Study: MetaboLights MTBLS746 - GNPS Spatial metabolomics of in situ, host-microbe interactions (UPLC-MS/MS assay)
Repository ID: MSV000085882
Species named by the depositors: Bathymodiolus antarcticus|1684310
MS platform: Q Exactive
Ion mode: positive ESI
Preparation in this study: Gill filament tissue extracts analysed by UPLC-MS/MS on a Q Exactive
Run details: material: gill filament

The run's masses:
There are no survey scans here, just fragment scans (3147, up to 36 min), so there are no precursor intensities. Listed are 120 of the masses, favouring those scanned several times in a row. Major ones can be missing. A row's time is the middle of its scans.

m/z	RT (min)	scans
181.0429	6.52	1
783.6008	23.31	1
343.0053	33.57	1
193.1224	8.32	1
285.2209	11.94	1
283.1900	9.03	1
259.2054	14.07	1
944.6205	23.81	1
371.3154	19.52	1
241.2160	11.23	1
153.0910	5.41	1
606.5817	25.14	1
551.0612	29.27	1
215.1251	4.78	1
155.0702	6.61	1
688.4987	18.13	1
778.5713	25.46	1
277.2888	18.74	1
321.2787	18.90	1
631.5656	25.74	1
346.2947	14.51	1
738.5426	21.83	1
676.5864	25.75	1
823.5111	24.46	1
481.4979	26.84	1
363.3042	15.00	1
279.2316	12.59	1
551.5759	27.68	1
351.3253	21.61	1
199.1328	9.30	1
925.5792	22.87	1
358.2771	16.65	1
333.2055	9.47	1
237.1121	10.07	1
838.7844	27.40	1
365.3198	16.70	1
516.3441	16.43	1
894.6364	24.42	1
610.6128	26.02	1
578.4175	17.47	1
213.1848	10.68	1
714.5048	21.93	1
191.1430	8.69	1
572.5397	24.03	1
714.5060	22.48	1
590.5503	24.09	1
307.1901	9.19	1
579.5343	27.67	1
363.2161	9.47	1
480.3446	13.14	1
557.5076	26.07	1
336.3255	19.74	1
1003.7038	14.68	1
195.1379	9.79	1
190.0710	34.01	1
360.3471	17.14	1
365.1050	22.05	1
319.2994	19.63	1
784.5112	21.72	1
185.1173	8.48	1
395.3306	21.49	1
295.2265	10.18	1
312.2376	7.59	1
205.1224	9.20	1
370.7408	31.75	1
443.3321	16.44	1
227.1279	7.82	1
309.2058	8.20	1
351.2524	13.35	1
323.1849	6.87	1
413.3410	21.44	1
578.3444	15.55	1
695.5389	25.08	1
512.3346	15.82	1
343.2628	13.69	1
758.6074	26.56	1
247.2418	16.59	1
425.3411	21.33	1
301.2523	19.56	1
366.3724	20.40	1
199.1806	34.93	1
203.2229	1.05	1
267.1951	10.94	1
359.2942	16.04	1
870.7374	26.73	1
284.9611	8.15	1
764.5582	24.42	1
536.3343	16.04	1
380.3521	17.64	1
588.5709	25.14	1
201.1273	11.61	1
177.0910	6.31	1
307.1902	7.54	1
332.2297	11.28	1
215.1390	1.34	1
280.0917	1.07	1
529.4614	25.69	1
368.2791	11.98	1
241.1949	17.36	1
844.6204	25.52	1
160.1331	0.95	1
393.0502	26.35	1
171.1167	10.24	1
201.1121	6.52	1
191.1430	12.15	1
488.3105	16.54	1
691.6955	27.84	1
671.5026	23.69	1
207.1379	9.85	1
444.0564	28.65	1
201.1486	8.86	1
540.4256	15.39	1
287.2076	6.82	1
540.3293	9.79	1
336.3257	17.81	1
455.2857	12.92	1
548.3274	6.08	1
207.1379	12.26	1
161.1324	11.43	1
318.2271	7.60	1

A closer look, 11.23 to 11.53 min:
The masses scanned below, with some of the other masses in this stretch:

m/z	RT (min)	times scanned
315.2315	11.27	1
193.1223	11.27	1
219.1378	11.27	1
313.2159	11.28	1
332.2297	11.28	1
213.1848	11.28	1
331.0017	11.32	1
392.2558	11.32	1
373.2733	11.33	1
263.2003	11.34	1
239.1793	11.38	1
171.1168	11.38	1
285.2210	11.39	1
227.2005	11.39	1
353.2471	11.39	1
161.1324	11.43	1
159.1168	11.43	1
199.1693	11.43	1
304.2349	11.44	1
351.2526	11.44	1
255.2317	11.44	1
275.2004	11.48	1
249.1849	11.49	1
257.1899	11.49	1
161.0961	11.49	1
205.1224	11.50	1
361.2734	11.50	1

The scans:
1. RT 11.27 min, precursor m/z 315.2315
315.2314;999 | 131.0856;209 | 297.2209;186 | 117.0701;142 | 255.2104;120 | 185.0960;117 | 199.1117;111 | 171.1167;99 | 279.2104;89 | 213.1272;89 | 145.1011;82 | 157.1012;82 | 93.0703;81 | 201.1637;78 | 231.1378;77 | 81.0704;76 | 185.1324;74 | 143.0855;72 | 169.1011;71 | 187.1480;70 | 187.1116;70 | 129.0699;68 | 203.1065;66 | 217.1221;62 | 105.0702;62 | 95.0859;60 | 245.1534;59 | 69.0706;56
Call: Composition C21H31O2+; not identified further.
Peak assignments: 315.2314 precursor | 255.2104 C19H27+ (loss of C2H4O2) | 245.1534 C16H21O2+ (loss of C5H10) | 231.1378 C15H19O2+ (loss of C6H12) | 217.1221 C14H17O2+ (loss of C7H14) | 213.1272 C15H17O+ | 203.1065 C13H15O2+ | 201.1637 C15H21+ | 199.1117 C14H15O+ | 187.1480 C14H19+ | 187.1116 C13H15O+ | 185.1324 C14H17+ | 185.0960 C13H13O+ | 171.1167 C13H15+ | 169.1011 C13H13+ | 157.1012 C12H13+ | 145.1011 C11H13+ | 143.0855 C11H11+ | 131.0856 C10H11+ | 129.0699 C10H9+ | 117.0701 C9H9+ | 105.0702 C8H9+ | 95.0859 C7H11+ | 93.0703 C7H9+ | 81.0704 C6H9+ | 69.0706 C5H9+

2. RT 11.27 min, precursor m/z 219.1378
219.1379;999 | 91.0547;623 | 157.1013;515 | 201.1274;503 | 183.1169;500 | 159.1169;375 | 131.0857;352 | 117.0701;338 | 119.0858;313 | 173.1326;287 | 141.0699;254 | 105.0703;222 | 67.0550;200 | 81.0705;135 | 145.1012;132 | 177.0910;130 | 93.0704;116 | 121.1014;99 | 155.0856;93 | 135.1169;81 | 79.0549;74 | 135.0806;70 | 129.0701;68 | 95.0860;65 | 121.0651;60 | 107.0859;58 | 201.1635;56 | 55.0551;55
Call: Composition C14H19O2+; not identified further.
Peak assignments: 219.1379 precursor | 201.1274 C14H17O+ (loss of H2O) | 183.1169 C14H15+ (loss of 2 H2O) | 177.0910 C11H13O2+ (loss of C3H6) | 173.1326 C13H17+ (loss of CH2O2) | 159.1169 C12H15+ (loss of C2H4O2) | 157.1013 C12H13+ (loss of C2H6O2) | 155.0856 C12H11+ | 145.1012 C11H13+ (loss of C3H6O2) | 141.0699 C11H9+ | 135.1169 C10H15+ (loss of C4H4O2) | 135.0806 C9H11O+ (loss of C5H8O) | 131.0857 C10H11+ (loss of C4H8O2) | 129.0701 C10H9+ (loss of C4H10O2) | 121.0651 C8H9O+ (loss of C6H10O) | 119.0858 C9H11+ | 117.0701 C9H9+ | 107.0859 C8H11+ | 105.0703 C8H9+ | 95.0860 C7H11+ | 93.0704 C7H9+ | 91.0547 C7H7+ | 81.0705 C6H9+ | 79.0549 C6H7+ | 67.0550 C5H7+ | 55.0551 C4H7+

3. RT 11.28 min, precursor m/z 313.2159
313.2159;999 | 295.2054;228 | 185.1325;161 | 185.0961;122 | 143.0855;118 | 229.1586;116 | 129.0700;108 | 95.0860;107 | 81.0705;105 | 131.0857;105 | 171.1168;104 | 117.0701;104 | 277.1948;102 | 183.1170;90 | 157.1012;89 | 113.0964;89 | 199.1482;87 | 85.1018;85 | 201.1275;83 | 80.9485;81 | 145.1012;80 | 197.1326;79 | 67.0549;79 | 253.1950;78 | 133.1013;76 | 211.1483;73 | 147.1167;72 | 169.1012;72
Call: Composition C21H29O2+; not identified further.
Peak assignments: 313.2159 precursor | 277.1948 C21H25+ (loss of 2 H2O) | 253.1950 C19H25+ (loss of C2H4O2) | 229.1586 C16H21O+ (loss of C5H8O) | 211.1483 C16H19+ | 201.1275 C14H17O+ | 199.1482 C15H19+ | 197.1326 C15H17+ | 185.1325 C14H17+ | 185.0961 C13H13O+ | 183.1170 C14H15+ | 171.1168 C13H15+ | 169.1012 C13H13+ | 157.1012 C12H13+ | 147.1167 C11H15+ | 145.1012 C11H13+ | 143.0855 C11H11+ | 133.1013 C10H13+ | 131.0857 C10H11+ | 129.0700 C10H9+ | 117.0701 C9H9+ | 113.0964 C7H13O+ | 95.0860 C7H11+ | 85.1018 C6H13+ | 81.0705 C6H9+ | 67.0549 C5H7+
Structure candidates for C21H32O4 [M+H-2H2O]+, most likely first: 6% CCCCCC(O)C=CC1C(O)CC2C=C(C=CCCC(=O)O)CC21 | 4% Ataprost, O=C(O)CCCC=C1CC2CC(O)C(C=CC(O)C3CCCC3)C2C1 | 90% other

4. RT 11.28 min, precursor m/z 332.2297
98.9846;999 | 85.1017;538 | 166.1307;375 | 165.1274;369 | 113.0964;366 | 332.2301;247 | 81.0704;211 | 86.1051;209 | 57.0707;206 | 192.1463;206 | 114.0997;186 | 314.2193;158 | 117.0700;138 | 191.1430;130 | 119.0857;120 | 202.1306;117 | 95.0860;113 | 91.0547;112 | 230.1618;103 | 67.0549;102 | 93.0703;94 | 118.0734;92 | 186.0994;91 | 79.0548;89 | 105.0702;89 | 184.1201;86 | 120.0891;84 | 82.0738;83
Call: Neutral losses: H2O to 314.2193. Low-mass fragments fit 165.1274 C11H17O+, 119.0857 C9H11+, 117.0700 C9H9+, 113.0964 C7H13O+, 105.0702 C8H9+, 95.0860 C7H11+, 93.0703 C7H9+, 91.0547 C7H7+, 85.1017 C6H13+, 81.0704 C6H9+, 79.0548 C6H7+, 67.0549 C5H7+.

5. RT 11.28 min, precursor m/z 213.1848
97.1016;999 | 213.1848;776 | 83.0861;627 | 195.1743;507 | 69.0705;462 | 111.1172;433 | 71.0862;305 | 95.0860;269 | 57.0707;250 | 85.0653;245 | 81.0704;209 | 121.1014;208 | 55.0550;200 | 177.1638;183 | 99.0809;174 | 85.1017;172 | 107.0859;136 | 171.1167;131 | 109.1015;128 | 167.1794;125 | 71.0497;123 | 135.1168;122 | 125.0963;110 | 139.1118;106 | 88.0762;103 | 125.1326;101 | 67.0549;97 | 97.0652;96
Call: Composition C13H25O2+; not identified further.
Peak assignments: 213.1848 precursor | 195.1743 C13H23O+ (loss of H2O) | 177.1638 C13H21+ (loss of 2 H2O) | 167.1794 C12H23+ (loss of CH2O2) | 139.1118 C9H15O+ (loss of C4H10O) | 135.1168 C10H15+ | 125.1326 C9H17+ (loss of C4H8O2) | 125.0963 C8H13O+ (loss of C5H12O) | 111.1172 C8H15+ | 109.1015 C8H13+ | 107.0859 C8H11+ | 99.0809 C6H11O+ | 97.1016 C7H13+ | 97.0652 C6H9O+ | 95.0860 C7H11+ | 85.1017 C6H13+ | 85.0653 C5H9O+ | 83.0861 C6H11+ | 81.0704 C6H9+ | 71.0862 C5H11+ | 71.0497 C4H7O+ | 69.0705 C5H9+ | 67.0549 C5H7+ | 57.0707 C4H9+ | 55.0550 C4H7+
Structure candidates, most likely first: 4% 13-Hydroxytridecanoic acid, O=C(O)CCCCCCCCCCCCO as [M+H-H2O]+ | 4% delta-Tridecalactone, CCCCCCCCC1CCCC(=O)O1 as [M+H]+ | 3% 8-hydroxytridecanoic acid, CCCCCC(O)CCCCCCC(=O)O as [M+H-H2O]+ | 89% other

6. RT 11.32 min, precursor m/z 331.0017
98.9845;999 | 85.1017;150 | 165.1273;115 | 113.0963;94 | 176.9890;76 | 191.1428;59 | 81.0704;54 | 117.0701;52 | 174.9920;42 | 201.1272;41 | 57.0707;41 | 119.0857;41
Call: Low-mass fragments fit 117.0701 C9H9+, 113.0963 C7H13O+, 85.1017 C6H13+, 81.0704 C6H9+.

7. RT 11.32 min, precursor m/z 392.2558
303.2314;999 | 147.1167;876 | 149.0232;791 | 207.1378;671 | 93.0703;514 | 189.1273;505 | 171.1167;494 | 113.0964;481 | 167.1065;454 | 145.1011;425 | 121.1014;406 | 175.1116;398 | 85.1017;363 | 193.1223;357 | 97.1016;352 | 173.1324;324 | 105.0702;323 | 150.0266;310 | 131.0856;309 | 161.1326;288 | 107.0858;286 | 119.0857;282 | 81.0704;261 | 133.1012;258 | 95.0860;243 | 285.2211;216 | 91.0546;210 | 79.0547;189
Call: Low-mass fragments fit 173.1324 C13H17+, 161.1326 C12H17+, 149.0232 C8H5O3+, 147.1167 C11H15+, 145.1011 C11H13+, 133.1012 C10H13+, 131.0856 C10H11+, 119.0857 C9H11+, 113.0964 C7H13O+, 107.0858 C8H11+, 105.0702 C8H9+, 97.1016 C7H13+, 95.0860 C7H11+, 93.0703 C7H9+, 91.0546 C7H7+, 85.1017 C6H13+, 81.0704 C6H9+, 79.0547 C6H7+. Commonly read as 149.0232 (phthalate), 91.0546 (benzyl or tropylium), though other structures fit.

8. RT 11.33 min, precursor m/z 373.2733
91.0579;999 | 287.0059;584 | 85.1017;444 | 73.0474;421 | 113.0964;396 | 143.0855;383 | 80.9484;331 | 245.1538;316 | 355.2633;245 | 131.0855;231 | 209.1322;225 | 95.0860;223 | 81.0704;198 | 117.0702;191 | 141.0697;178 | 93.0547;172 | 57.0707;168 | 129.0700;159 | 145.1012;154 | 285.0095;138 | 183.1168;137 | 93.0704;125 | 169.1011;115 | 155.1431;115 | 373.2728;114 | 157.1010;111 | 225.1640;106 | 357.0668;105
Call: Composition C24H37O3+; not identified further.
Peak assignments: 373.2728 precursor | 355.2633 C24H35O2+ (loss of H2O) | 245.1538 C16H21O2+ | 225.1640 C17H21+ | 183.1168 C14H15+ | 169.1011 C13H13+ | 157.1010 C12H13+ | 155.1431 C10H19O+ | 145.1012 C11H13+ | 143.0855 C11H11+ | 141.0697 C11H9+ | 131.0855 C10H11+ | 129.0700 C10H9+ | 117.0702 C9H9+ | 113.0964 C7H13O+ | 95.0860 C7H11+ | 93.0704 C7H9+ | 93.0547 C3H9O3+ | 85.1017 C6H13+ | 81.0704 C6H9+ | 57.0707 C4H9+

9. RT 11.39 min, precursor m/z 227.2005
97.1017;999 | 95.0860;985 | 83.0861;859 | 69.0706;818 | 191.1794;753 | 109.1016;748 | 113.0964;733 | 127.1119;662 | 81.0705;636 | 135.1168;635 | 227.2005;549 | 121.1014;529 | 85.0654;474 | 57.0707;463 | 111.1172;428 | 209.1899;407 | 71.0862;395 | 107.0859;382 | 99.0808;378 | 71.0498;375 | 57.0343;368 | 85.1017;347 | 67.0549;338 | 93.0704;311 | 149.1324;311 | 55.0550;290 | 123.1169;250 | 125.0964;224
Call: C14H27O2+; most likely C14H26O2 as [M+H]+. No structure assigned.
Peak assignments: 227.2005 precursor | 209.1899 C14H25O+ (loss of H2O) | 191.1794 C14H23+ (loss of 2 H2O) | 149.1324 C11H17+ | 127.1119 C8H15O+ | 125.0964 C8H13O+ | 123.1169 C9H15+ | 113.0964 C7H13O+ | 111.1172 C8H15+ | 109.1016 C8H13+ | 107.0859 C8H11+ | 99.0808 C6H11O+ | 97.1017 C7H13+ | 95.0860 C7H11+ | 93.0704 C7H9+ | 85.1017 C6H13+ | 85.0654 C5H9O+ | 83.0861 C6H11+ | 81.0705 C6H9+ | 71.0862 C5H11+ | 71.0498 C4H7O+ | 69.0706 C5H9+ | 67.0549 C5H7+ | 57.0707 C4H9+ | 57.0343 C3H5O+ | 55.0550 C4H7+

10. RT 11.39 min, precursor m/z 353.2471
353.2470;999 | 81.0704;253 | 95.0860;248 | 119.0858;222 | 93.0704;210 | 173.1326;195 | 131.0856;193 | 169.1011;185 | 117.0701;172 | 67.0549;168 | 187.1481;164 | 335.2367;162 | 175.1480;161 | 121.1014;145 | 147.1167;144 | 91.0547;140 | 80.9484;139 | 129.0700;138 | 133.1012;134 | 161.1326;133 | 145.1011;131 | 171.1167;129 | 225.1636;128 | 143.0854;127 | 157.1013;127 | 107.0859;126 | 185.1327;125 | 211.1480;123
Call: Composition C24H33O2+; not identified further.
Peak assignments: 353.2470 precursor | 335.2367 C24H31O+ (loss of H2O) | 225.1636 C17H21+ | 211.1480 C16H19+ | 187.1481 C14H19+ | 185.1327 C14H17+ | 175.1480 C13H19+ | 173.1326 C13H17+ | 171.1167 C13H15+ | 169.1011 C13H13+ | 161.1326 C12H17+ | 157.1013 C12H13+ | 147.1167 C11H15+ | 145.1011 C11H13+ | 143.0854 C11H11+ | 133.1012 C10H13+ | 131.0856 C10H11+ | 129.0700 C10H9+ | 119.0858 C9H11+ | 117.0701 C9H9+ | 107.0859 C8H11+ | 95.0860 C7H11+ | 93.0704 C7H9+ | 91.0547 C7H7+ | 81.0704 C6H9+ | 67.0549 C5H7+

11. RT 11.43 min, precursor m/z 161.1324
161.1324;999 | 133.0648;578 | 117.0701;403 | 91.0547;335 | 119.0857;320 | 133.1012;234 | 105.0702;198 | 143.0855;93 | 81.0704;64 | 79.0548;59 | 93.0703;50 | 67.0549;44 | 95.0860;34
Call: Composition C12H17+; not identified further.
Peak assignments: 161.1324 precursor | 133.1012 C10H13+ (loss of C2H4) | 119.0857 C9H11+ (loss of C3H6) | 117.0701 C9H9+ (loss of C3H8) | 105.0702 C8H9+ (loss of C4H8) | 95.0860 C7H11+ (loss of C5H6) | 93.0703 C7H9+ (loss of C5H8) | 91.0547 C7H7+ (loss of C5H10) | 81.0704 C6H9+ (loss of C6H8) | 79.0548 C6H7+ (loss of C6H10) | 67.0549 C5H7+ (loss of C7H10)
Structure candidates for C12H18O [M+H-H2O]+, most likely first: 34% Propofol, CC(C)c1cccc(C(C)C)c1O | 4% p-Hydroxydiisopropylbenzene, CC(C)c1ccc(C(C)(C)O)cc1 | 62% other

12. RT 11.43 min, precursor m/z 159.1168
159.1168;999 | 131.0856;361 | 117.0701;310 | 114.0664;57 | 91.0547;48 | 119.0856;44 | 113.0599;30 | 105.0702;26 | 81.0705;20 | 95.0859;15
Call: Composition C12H15+; not identified further.
Peak assignments: 159.1168 precursor | 131.0856 C10H11+ (loss of C2H4) | 119.0856 C9H11+ (loss of C3H4) | 117.0701 C9H9+ (loss of C3H6) | 105.0702 C8H9+ (loss of C4H6) | 95.0859 C7H11+ (loss of C5H4) | 91.0547 C7H7+ (loss of C5H8) | 81.0705 C6H9+ (loss of C6H6)

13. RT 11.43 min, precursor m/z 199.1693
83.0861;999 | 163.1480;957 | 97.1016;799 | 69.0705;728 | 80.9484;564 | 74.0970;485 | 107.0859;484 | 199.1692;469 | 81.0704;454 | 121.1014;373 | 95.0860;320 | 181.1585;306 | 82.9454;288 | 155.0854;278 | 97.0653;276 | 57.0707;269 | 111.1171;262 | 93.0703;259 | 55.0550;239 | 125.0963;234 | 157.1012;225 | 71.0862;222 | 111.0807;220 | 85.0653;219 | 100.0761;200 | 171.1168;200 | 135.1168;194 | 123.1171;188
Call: Composition C12H23O2+; not identified further.
Peak assignments: 199.1692 precursor | 181.1585 C12H21O+ (loss of H2O) | 163.1480 C12H19+ (loss of 2 H2O) | 135.1168 C10H15+ | 125.0963 C8H13O+ (loss of C4H10O) | 123.1171 C9H15+ (loss of C3H8O2) | 111.1171 C8H15+ (loss of C4H8O2) | 111.0807 C7H11O+ (loss of C5H12O) | 107.0859 C8H11+ | 97.1016 C7H13+ | 97.0653 C6H9O+ | 95.0860 C7H11+ | 93.0703 C7H9+ | 85.0653 C5H9O+ | 83.0861 C6H11+ | 81.0704 C6H9+ | 71.0862 C5H11+ | 69.0705 C5H9+ | 57.0707 C4H9+ | 55.0550 C4H7+

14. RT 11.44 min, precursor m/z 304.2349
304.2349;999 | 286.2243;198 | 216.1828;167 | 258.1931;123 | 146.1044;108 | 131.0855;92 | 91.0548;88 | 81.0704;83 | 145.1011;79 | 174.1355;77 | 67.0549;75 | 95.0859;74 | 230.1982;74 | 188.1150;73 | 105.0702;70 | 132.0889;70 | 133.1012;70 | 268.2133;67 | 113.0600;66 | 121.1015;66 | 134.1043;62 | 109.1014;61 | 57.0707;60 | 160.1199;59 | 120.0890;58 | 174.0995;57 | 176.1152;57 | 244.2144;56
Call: Neutral losses: H2O to 286.2243, C2H6O to 258.1931, C2H4O2 to 244.2144. Low-mass fragments fit 174.1355 C6H16N5O+, 109.1014 C8H13+, 95.0859 C7H11+, 91.0548 C7H7+, 81.0704 C6H9+, 67.0549 C5H7+. Commonly read as 91.0548 (benzyl or tropylium), though other structures fit.

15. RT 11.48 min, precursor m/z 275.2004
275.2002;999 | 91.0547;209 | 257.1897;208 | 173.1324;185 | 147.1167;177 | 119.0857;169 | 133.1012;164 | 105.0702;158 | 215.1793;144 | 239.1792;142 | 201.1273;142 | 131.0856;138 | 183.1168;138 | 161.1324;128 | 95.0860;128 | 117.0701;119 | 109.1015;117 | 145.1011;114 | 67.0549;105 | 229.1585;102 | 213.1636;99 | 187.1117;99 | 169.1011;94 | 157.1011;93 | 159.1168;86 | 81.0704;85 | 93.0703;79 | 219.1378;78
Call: Composition C18H27O2+; not identified further.
Peak assignments: 275.2002 precursor | 257.1897 C18H25O+ (loss of H2O) | 239.1792 C18H23+ (loss of 2 H2O) | 229.1585 C16H21O+ (loss of C2H6O) | 219.1378 C14H19O2+ (loss of C4H8) | 215.1793 C16H23+ (loss of C2H4O2) | 213.1636 C16H21+ (loss of C2H6O2) | 201.1273 C14H17O+ (loss of C4H10O) | 187.1117 C13H15O+ (loss of C5H12O) | 173.1324 C13H17+ | 161.1324 C12H17+ | 159.1168 C12H15+ | 157.1011 C12H13+ | 147.1167 C11H15+ | 145.1011 C11H13+ | 133.1012 C10H13+ | 131.0856 C10H11+ | 119.0857 C9H11+ | 117.0701 C9H9+ | 109.1015 C8H13+ | 105.0702 C8H9+ | 95.0860 C7H11+ | 93.0703 C7H9+ | 91.0547 C7H7+ | 81.0704 C6H9+ | 67.0549 C5H7+

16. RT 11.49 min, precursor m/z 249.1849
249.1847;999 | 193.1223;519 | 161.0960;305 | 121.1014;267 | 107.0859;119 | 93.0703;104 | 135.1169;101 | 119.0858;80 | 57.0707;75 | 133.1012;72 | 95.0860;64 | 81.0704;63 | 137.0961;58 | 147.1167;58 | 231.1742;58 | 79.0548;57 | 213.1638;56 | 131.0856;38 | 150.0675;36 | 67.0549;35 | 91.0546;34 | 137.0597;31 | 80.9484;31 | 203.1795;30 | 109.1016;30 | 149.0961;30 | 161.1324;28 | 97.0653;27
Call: C16H25O2+; most likely C16H24O2 as [M+H]+. No structure assigned.
Peak assignments: 249.1847 precursor | 231.1742 C16H23O+ (loss of H2O) | 213.1638 C16H21+ (loss of 2 H2O) | 203.1795 C15H23+ (loss of CH2O2) | 193.1223 C12H17O2+ (loss of C4H8) | 161.1324 C12H17+ (loss of C4H8O2) | 161.0960 C11H13O+ (loss of C5H12O) | 149.0961 C10H13O+ | 147.1167 C11H15+ | 137.0961 C9H13O+ | 137.0597 C8H9O2+ | 135.1169 C10H15+ | 133.1012 C10H13+ | 131.0856 C10H11+ | 119.0858 C9H11+ | 109.1016 C8H13+ | 107.0859 C8H11+ | 97.0653 C6H9O+ | 95.0860 C7H11+ | 93.0703 C7H9+ | 91.0546 C7H7+ | 81.0704 C6H9+ | 79.0548 C6H7+ | 67.0549 C5H7+ | 57.0707 C4H9+

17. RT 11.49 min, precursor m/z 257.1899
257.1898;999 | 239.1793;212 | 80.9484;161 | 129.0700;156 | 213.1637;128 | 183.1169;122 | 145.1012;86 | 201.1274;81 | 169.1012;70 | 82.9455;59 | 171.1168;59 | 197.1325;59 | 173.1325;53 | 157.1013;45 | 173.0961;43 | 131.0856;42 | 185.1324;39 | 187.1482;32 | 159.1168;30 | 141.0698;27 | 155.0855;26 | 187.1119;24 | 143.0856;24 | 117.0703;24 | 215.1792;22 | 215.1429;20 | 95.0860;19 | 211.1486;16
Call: Composition C18H25O+; not identified further.
Peak assignments: 257.1898 precursor | 239.1793 C18H23+ (loss of H2O) | 215.1792 C16H23+ (loss of C2H2O) | 215.1429 C15H19O+ (loss of C3H6) | 213.1637 C16H21+ (loss of C2H4O) | 211.1486 C16H19+ (loss of C2H6O) | 201.1274 C14H17O+ (loss of C4H8) | 197.1325 C15H17+ (loss of C3H8O) | 187.1482 C14H19+ (loss of C4H6O) | 187.1119 C13H15O+ (loss of C5H10) | 185.1324 C14H17+ (loss of C4H8O) | 183.1169 C14H15+ (loss of C4H10O) | 173.1325 C13H17+ (loss of C5H8O) | 173.0961 C12H13O+ (loss of C6H12) | 171.1168 C13H15+ (loss of C5H10O) | 169.1012 C13H13+ (loss of C5H12O) | 159.1168 C12H15+ (loss of C6H10O) | 157.1013 C12H13+ | 155.0855 C12H11+ | 145.1012 C11H13+ | 143.0856 C11H11+ | 141.0698 C11H9+ | 131.0856 C10H11+ | 129.0700 C10H9+ | 117.0703 C9H9+ | 95.0860 C7H11+

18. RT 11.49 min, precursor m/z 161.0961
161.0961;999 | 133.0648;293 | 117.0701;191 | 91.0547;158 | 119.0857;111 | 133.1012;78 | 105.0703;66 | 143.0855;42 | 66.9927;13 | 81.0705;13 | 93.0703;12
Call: Composition C11H13O+; not identified further.
Peak assignments: 161.0961 precursor | 143.0855 C11H11+ (loss of H2O) | 133.1012 C10H13+ (loss of CO) | 133.0648 C9H9O+ (loss of C2H4) | 119.0857 C9H11+ (loss of C2H2O) | 117.0701 C9H9+ (loss of C2H4O) | 105.0703 C8H9+ (loss of C3H4O) | 93.0703 C7H9+ (loss of C4H4O) | 91.0547 C7H7+ (loss of C4H6O) | 81.0705 C6H9+ (loss of C5H4O)

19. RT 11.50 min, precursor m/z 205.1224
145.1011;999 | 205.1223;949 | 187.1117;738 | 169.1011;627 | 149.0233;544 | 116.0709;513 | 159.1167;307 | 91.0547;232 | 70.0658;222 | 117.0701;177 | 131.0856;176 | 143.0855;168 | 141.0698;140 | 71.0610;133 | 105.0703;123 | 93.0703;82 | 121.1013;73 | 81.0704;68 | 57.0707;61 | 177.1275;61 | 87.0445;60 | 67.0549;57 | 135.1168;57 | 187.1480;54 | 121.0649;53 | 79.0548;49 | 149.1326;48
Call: Neutral losses: H2O to 187.1117, 2 H2O to 169.1011, CH2O2 to 159.1167, C2H4O2 to 145.1011. Low-mass fragments fit 159.1167 C12H15+, 145.1011 C11H13+, 143.0855 C11H11+, 135.1168 C10H15+, 131.0856 C10H11+, 121.0649 C8H9O+, 117.0701 C9H9+, 105.0703 C8H9+, 93.0703 C7H9+, 91.0547 C7H7+, 87.0445 C4H7O2+, 81.0704 C6H9+, 71.0610 C3H7N2+, 70.0658 C4H8N+, 67.0549 C5H7+. Commonly read as 91.0547 (benzyl or tropylium), 70.0658 (proline immonium), though other structures fit.

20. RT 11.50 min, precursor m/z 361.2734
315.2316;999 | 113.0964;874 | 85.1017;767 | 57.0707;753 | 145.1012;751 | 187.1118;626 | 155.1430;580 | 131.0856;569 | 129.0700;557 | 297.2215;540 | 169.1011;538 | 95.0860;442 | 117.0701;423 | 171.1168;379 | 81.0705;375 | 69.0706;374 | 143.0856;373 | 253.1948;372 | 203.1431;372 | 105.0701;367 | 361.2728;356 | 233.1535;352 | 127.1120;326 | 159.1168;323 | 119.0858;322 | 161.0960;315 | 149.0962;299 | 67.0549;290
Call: Composition C23H37O3+; not identified further.
Peak assignments: 361.2728 precursor | 315.2316 C21H31O2+ (loss of C2H6O) | 297.2215 C21H29O+ | 233.1535 C15H21O2+ | 203.1431 C14H19O+ | 187.1118 C13H15O+ | 171.1168 C13H15+ | 169.1011 C13H13+ | 161.0960 C11H13O+ | 159.1168 C12H15+ | 155.1430 C10H19O+ | 149.0962 C10H13O+ | 145.1012 C11H13+ | 143.0856 C11H11+ | 131.0856 C10H11+ | 129.0700 C10H9+ | 127.1120 C8H15O+ | 119.0858 C9H11+ | 117.0701 C9H9+ | 113.0964 C7H13O+ | 105.0701 C8H9+ | 95.0860 C7H11+ | 85.1017 C6H13+ | 81.0705 C6H9+ | 69.0706 C5H9+ | 67.0549 C5H7+ | 57.0707 C4H9+

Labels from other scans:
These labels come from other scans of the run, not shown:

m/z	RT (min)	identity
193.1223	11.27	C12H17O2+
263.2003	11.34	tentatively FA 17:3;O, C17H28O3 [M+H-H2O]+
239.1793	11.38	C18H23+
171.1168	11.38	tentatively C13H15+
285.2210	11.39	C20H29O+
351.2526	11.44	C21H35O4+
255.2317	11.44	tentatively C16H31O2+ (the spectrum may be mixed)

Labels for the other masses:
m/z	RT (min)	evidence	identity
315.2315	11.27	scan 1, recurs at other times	C21H31O2+ (perhaps background, or a peak's tail)
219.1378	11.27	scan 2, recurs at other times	C14H19O2+ (perhaps background, or a peak's tail)
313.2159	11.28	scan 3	C21H29O2+
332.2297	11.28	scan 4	unassigned
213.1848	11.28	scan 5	C13H25O2+
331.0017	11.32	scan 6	unassigned
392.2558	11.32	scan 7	unassigned
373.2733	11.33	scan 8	C24H37O3+
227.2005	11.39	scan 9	probably C14H26O2 [M+H]+
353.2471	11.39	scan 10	C24H33O2+
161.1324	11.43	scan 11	C12H17+
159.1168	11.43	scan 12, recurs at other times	C12H15+ (perhaps background, or a peak's tail)
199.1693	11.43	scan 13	C12H23O2+
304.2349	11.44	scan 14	unassigned
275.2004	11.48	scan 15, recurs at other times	C18H27O2+ (perhaps background, or a peak's tail)
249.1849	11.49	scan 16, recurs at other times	probably C16H24O2 [M+H]+ (perhaps background, or a peak's tail)
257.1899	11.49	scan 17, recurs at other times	C18H25O+ (perhaps background, or a peak's tail)
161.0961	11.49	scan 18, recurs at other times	C11H13O+ (perhaps background, or a peak's tail)
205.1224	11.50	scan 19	unassigned
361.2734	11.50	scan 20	C23H37O3+